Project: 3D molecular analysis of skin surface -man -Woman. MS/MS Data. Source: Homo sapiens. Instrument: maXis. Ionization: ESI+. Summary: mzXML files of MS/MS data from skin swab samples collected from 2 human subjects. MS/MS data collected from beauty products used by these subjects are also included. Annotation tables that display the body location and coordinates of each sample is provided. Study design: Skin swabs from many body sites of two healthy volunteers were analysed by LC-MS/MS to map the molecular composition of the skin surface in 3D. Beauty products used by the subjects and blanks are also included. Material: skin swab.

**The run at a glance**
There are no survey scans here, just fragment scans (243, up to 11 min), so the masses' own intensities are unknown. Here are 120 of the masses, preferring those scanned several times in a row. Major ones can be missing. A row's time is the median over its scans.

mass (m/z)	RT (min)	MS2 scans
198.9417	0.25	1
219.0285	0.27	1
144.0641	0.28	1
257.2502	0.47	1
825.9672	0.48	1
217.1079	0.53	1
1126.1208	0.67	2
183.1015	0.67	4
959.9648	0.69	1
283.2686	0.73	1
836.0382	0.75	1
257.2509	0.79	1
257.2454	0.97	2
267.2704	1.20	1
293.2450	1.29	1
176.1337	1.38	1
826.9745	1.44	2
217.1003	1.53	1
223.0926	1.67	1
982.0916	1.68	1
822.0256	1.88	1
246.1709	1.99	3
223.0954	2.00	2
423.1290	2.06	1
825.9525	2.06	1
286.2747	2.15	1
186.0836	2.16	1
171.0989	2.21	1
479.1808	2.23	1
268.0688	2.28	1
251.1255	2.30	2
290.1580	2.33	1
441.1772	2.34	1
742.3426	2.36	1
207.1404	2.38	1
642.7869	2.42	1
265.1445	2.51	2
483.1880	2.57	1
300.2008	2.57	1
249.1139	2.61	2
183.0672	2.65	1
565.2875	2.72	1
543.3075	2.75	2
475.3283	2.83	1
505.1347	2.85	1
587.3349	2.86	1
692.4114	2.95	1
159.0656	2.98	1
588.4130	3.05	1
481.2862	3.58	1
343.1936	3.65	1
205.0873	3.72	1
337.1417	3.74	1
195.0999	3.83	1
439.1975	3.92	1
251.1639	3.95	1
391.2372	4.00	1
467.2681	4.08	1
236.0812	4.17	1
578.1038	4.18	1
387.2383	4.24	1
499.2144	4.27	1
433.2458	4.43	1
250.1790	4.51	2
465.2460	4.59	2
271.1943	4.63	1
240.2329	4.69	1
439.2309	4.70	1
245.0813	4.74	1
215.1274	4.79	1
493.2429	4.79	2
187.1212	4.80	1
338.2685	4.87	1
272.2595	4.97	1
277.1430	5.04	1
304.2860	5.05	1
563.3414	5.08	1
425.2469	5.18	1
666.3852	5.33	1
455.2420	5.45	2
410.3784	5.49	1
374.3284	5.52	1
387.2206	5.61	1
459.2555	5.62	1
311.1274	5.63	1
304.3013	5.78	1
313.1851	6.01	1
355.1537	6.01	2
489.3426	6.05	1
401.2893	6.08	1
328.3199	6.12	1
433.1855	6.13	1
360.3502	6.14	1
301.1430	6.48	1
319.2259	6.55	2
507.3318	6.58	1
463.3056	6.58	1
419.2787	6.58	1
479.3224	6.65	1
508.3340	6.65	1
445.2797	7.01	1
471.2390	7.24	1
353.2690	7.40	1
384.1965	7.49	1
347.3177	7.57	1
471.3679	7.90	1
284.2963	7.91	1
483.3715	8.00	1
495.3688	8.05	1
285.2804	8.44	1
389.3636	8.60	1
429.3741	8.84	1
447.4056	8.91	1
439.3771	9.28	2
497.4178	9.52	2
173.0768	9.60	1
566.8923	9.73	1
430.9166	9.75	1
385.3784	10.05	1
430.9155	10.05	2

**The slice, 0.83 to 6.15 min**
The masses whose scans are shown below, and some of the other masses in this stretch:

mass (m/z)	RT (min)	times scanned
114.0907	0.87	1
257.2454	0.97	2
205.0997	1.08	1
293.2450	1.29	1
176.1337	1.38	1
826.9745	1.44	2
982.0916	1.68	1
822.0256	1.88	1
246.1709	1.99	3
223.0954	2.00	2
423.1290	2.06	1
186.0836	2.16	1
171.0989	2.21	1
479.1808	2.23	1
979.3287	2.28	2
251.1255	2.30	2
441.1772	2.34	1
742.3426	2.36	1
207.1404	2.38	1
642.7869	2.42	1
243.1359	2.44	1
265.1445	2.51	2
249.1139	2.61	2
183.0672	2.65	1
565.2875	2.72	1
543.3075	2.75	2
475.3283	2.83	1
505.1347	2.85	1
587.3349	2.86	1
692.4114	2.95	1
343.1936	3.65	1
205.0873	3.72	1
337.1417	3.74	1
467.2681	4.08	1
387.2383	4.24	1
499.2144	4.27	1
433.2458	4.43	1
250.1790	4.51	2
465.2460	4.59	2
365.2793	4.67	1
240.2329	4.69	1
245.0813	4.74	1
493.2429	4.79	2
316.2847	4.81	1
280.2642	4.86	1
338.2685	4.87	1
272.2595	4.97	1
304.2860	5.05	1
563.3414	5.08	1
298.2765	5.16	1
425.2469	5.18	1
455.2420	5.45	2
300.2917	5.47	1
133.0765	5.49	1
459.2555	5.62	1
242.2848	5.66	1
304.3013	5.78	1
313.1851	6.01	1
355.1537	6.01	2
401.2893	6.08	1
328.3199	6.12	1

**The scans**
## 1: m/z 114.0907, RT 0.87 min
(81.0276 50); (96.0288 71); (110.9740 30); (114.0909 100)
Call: Ion formula probably C6H12NO+.

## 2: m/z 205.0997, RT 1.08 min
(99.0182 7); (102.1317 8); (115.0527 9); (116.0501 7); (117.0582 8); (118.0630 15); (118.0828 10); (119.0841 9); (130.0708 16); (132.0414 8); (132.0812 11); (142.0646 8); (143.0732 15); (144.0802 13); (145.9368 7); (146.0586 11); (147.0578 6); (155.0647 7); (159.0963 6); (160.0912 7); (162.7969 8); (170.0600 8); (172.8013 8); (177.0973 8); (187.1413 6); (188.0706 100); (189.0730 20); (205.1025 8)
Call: Ion formula probably C11H13N2O2+. Estimated probability 0.72.
Ranked candidates for C11H12N2O2 [M+H]+:
- Tryptophan, NC(Cc1c[nH]c2ccccc12)C(=O)O 10%
- something else 90%
Peak assignments:
- m/z 99.0182 C3H3N2O2+ loss of C8H10
- m/z 115.0527 C9H7+ loss of C2H6N2O2
- m/z 116.0501 C8H6N+ loss of C3H7NO2
- m/z 119.0841 C9H11+ loss of C2H2N2O2
- m/z 132.0812 C9H10N+ loss of C2H3NO2
- m/z 142.0646 C10H8N+ loss of CH5NO2
- m/z 144.0802 C10H10N+ loss of CH3NO2
- m/z 146.0586 C9H8NO+ loss of C2H5NO
- m/z 170.0600 C11H8NO+ loss of H2O + NH3
- m/z 188.0706 C11H10NO2+ loss of NH3

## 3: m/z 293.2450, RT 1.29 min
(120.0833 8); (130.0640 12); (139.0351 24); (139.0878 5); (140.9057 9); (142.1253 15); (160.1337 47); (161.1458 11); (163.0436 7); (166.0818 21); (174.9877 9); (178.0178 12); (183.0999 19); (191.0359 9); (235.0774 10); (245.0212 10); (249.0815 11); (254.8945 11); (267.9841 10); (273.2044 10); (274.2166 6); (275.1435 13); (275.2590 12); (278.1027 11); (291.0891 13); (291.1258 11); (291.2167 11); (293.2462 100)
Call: Tentatively Edetol, CC(O)CN(CCN(CC(C)O)CC(C)O)CC(C)O (C14H32N2O4, [M+H]+). Some main peaks are unassigned, so the spectrum may be mixed.

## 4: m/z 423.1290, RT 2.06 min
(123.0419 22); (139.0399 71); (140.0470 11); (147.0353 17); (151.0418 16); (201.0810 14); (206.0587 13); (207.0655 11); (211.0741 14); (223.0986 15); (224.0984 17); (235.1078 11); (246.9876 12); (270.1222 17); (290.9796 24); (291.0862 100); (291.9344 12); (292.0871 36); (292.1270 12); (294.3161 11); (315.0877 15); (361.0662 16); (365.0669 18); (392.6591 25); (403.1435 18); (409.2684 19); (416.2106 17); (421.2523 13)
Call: [M+H]+ of C20H22O10; a weak lead is Oc1ccc(C2Oc3cc(OC4OCC(O)C(O)C4O)cc(O)c3CC2O)cc1O or something close to it. Some main peaks are unassigned, so the spectrum may be mixed.

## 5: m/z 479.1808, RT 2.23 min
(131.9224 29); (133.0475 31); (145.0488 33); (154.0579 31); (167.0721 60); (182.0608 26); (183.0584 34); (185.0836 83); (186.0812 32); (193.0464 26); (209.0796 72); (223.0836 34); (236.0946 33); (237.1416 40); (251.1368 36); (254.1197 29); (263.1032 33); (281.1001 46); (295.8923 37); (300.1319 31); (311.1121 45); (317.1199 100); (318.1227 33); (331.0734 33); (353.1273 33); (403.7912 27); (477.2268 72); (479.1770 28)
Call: Ion formula probably C20H31O13+. This scan alone may not settle the call. Some main peaks are unassigned, so the spectrum may be mixed.

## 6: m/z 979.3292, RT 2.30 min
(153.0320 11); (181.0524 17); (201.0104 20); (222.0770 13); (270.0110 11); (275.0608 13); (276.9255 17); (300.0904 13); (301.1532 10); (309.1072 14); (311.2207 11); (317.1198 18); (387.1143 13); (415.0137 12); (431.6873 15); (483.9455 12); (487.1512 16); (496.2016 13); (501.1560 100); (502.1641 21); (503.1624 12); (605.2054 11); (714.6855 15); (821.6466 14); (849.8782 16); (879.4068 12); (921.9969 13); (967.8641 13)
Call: Likely formula C20H30O13 ([2M+Na]+, ion C40H60NaO26+). This ion alone may not settle the call. Estimated probability 0.75.
Peak assignments:
- m/z 275.0608 C7H15O11+
- m/z 309.1072 C17H18NaO4+

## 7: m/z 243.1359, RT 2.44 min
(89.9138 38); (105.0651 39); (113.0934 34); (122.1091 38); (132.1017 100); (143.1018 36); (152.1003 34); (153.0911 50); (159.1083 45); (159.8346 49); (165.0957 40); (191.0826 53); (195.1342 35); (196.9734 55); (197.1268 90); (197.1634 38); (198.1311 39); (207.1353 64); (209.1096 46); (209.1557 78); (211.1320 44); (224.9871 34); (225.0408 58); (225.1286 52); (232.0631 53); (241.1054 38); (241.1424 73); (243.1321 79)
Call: Ion formula probably C11H19N2O4+. This scan alone may not settle the call.

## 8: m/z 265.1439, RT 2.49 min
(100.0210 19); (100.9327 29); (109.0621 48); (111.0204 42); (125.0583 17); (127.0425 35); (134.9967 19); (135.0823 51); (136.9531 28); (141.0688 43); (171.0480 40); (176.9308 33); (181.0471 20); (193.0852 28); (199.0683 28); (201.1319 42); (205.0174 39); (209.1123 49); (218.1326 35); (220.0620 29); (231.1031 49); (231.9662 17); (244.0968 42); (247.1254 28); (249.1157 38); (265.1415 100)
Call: Ion formula probably C15H21O4+. This scan alone may not settle the call. Some main peaks are unassigned, so the spectrum may be mixed.

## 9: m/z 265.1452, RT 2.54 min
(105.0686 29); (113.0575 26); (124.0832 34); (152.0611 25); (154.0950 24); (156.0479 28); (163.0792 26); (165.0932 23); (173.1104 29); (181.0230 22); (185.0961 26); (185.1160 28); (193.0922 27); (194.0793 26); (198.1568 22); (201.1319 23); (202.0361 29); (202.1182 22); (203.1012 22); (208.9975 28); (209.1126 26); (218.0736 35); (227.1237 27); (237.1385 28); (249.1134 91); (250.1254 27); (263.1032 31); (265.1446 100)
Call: Ion formula probably C15H21O4+. This scan alone may not settle the call. Some main peaks are unassigned, so the spectrum may be mixed.

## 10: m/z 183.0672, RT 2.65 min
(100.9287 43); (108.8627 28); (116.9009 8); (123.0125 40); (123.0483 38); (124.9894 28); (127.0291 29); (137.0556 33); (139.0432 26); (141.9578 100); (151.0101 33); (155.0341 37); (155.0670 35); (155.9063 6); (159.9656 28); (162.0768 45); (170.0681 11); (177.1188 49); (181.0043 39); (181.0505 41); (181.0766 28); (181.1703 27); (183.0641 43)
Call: Ion formula probably C9H11O4+. This scan alone may not settle the call. Some main peaks are unassigned, so the spectrum may be mixed.

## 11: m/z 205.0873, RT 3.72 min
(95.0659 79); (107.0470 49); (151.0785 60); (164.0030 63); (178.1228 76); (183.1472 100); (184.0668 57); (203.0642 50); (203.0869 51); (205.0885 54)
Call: Ion formula probably C12H13O3+. This scan alone may not settle the call. Some main peaks are unassigned, so the spectrum may be mixed.

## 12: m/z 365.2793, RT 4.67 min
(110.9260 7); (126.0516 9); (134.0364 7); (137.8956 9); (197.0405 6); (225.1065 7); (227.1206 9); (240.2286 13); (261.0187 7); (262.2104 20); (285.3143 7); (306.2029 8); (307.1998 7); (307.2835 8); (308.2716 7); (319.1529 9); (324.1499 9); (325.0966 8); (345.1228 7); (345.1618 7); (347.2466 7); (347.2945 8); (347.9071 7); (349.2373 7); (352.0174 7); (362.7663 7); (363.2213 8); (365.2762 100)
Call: Ion formula probably C19H38N2NaO3+. This scan alone may not settle the call.

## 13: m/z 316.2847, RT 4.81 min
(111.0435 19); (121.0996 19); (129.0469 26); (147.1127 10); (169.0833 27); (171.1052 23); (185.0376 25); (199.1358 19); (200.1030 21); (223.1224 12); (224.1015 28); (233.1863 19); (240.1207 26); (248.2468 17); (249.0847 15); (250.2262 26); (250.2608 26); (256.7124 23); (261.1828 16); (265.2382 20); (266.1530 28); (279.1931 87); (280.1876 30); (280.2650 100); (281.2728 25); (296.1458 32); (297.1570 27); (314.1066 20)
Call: Ion formula probably C18H38NO3+. Some main peaks are unassigned, so the spectrum may be mixed.

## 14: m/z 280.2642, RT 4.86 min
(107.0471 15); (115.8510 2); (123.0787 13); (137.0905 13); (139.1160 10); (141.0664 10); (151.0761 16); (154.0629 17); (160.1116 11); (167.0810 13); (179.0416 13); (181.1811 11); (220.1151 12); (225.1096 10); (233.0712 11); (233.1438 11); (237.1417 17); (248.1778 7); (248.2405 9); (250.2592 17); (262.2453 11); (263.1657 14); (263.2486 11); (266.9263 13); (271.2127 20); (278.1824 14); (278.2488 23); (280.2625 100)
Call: Ion formula probably C18H34NO+. This ion alone may not settle the call. Some main peaks are unassigned, so the spectrum may be mixed.

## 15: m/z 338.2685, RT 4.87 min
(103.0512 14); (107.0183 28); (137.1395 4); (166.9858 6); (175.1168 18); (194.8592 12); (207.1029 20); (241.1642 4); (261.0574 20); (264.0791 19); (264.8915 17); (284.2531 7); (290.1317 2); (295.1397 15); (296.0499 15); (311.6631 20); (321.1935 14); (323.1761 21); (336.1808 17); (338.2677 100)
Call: Ion formula probably C18H37NNaO3+. This ion alone may not settle the call. Some main peaks are unassigned, so the spectrum may be mixed.

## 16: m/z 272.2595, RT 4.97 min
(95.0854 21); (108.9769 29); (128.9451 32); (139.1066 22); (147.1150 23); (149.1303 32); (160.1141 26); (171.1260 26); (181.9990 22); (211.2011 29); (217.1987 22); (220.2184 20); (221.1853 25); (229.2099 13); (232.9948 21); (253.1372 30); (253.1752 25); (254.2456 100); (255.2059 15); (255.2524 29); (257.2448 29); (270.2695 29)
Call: Ion formula probably C16H34NO2+. Some main peaks are unassigned, so the spectrum may be mixed.

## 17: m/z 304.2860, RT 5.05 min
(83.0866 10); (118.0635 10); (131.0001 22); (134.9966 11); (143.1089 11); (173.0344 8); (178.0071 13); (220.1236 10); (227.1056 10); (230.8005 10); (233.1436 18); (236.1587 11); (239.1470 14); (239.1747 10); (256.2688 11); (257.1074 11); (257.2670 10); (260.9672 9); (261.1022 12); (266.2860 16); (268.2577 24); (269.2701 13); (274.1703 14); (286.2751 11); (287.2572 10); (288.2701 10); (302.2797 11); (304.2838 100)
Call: Ion formula probably C17H38NO3+. This scan alone may not settle the call. Some main peaks are unassigned, so the spectrum may be mixed.

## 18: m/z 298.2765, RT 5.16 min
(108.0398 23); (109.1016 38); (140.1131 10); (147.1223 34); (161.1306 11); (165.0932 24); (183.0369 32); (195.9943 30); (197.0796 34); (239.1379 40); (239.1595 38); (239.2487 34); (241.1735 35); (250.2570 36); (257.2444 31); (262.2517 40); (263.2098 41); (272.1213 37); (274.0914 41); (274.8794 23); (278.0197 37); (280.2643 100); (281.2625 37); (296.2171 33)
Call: Ion formula probably C18H36NO2+. Some main peaks are unassigned, so the spectrum may be mixed.

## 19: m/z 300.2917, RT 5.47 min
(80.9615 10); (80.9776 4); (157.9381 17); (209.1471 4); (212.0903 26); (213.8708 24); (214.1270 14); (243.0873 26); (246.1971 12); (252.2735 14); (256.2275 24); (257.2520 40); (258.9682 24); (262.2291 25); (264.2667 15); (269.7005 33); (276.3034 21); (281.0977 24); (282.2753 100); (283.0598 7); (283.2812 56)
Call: Likely formula C18H37NO2 ([M+H]+, ion C18H38NO2+). Some main peaks are unassigned, so the spectrum may be mixed.

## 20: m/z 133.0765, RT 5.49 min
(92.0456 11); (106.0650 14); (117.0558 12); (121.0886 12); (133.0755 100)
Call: Likely formula C8H8N2 ([M+H]+, ion C8H9N2+). Estimated probability 0.74.
Peak assignments:
- m/z 106.0650 C7H8N+ loss of HCN
- m/z 133.0755 C8H9N2+ (precursor)

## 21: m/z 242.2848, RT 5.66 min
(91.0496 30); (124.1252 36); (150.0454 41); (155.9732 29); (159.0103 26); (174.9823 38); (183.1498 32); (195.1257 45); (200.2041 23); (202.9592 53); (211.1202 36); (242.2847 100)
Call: Ion formula probably C16H36N+. Some main peaks are unassigned, so the spectrum may be mixed.

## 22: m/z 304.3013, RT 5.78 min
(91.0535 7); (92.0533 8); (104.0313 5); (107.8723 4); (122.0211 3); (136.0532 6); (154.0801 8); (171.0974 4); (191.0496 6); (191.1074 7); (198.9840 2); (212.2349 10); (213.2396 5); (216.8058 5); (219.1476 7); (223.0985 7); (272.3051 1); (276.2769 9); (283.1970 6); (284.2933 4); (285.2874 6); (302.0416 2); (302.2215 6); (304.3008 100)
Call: Ion formula probably C21H38N+.

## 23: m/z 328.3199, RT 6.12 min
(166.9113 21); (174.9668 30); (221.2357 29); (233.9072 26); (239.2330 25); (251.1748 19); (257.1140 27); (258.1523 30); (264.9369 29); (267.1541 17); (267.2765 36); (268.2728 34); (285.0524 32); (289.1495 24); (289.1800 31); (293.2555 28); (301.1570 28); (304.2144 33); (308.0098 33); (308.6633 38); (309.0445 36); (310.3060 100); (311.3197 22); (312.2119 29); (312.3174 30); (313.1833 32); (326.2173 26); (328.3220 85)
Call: Ion formula probably C20H42NO2+. This scan alone may not settle the call. Some main peaks are unassigned, so the spectrum may be mixed.

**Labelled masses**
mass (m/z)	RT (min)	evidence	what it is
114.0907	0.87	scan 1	tentatively C6H12NO+
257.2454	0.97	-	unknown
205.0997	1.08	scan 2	tentatively C11H13N2O2+
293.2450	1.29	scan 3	tentatively Edetol, C14H32N2O4 [M+H]+ (the spectrum may be mixed), usually a lab contaminant
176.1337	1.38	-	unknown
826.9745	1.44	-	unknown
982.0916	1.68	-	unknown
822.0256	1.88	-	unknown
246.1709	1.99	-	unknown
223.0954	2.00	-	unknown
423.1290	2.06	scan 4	tentatively Oc1ccc(C2Oc3cc(OC4OCC(O)C(O)C4O)cc(O)c3CC2O)cc1O or an isomer, C20H22O10 [M+H]+ (the spectrum may be mixed)
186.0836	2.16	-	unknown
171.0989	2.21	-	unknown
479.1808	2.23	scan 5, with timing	probably [M+H]+ of the molecule that gives 979.3287 (C20H30O13)
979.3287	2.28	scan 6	probably C20H30O13 [2M+Na]+
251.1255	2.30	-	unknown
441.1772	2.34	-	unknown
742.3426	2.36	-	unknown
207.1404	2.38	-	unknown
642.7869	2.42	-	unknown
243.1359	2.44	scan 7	tentatively C11H19N2O4+
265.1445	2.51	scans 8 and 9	tentatively C15H21O4+ (the spectrum may be mixed)
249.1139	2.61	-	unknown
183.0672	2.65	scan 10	tentatively C9H11O4+ (the spectrum may be mixed)
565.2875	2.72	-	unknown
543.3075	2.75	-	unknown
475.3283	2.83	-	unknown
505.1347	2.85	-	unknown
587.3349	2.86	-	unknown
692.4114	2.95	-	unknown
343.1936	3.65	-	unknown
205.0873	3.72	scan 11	tentatively C12H13O3+ (the spectrum may be mixed)
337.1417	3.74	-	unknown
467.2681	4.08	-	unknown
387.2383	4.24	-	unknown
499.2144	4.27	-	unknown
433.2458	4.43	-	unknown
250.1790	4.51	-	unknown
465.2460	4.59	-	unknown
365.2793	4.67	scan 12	tentatively C19H38N2NaO3+
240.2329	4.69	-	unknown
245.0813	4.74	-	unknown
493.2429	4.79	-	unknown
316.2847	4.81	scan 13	tentatively C18H38NO3+ (the spectrum may be mixed)
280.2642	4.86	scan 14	tentatively C18H34NO+ (the spectrum may be mixed)
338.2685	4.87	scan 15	tentatively C18H37NNaO3+ (the spectrum may be mixed)
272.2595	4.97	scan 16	tentatively C16H34NO2+ (the spectrum may be mixed)
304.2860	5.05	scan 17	tentatively C17H38NO3+ (the spectrum may be mixed)
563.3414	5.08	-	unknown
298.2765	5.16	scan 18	tentatively C18H36NO2+ (the spectrum may be mixed)
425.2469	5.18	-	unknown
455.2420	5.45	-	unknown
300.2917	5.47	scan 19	probably C18H37NO2 [M+H]+ (the spectrum may be mixed)
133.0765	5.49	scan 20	probably C8H8N2 [M+H]+
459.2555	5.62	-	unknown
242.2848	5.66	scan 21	tentatively C16H36N+ (the spectrum may be mixed)
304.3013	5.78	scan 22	tentatively C21H38N+
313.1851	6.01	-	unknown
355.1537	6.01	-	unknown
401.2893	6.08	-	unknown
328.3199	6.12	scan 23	tentatively C20H42NO2+ (the spectrum may be mixed)

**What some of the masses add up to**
- At 2.28 min, 2 masses probably come from one molecule, C20H30O13: 979.3287 [2M+Na]+ and 479.1808 [M+H]+.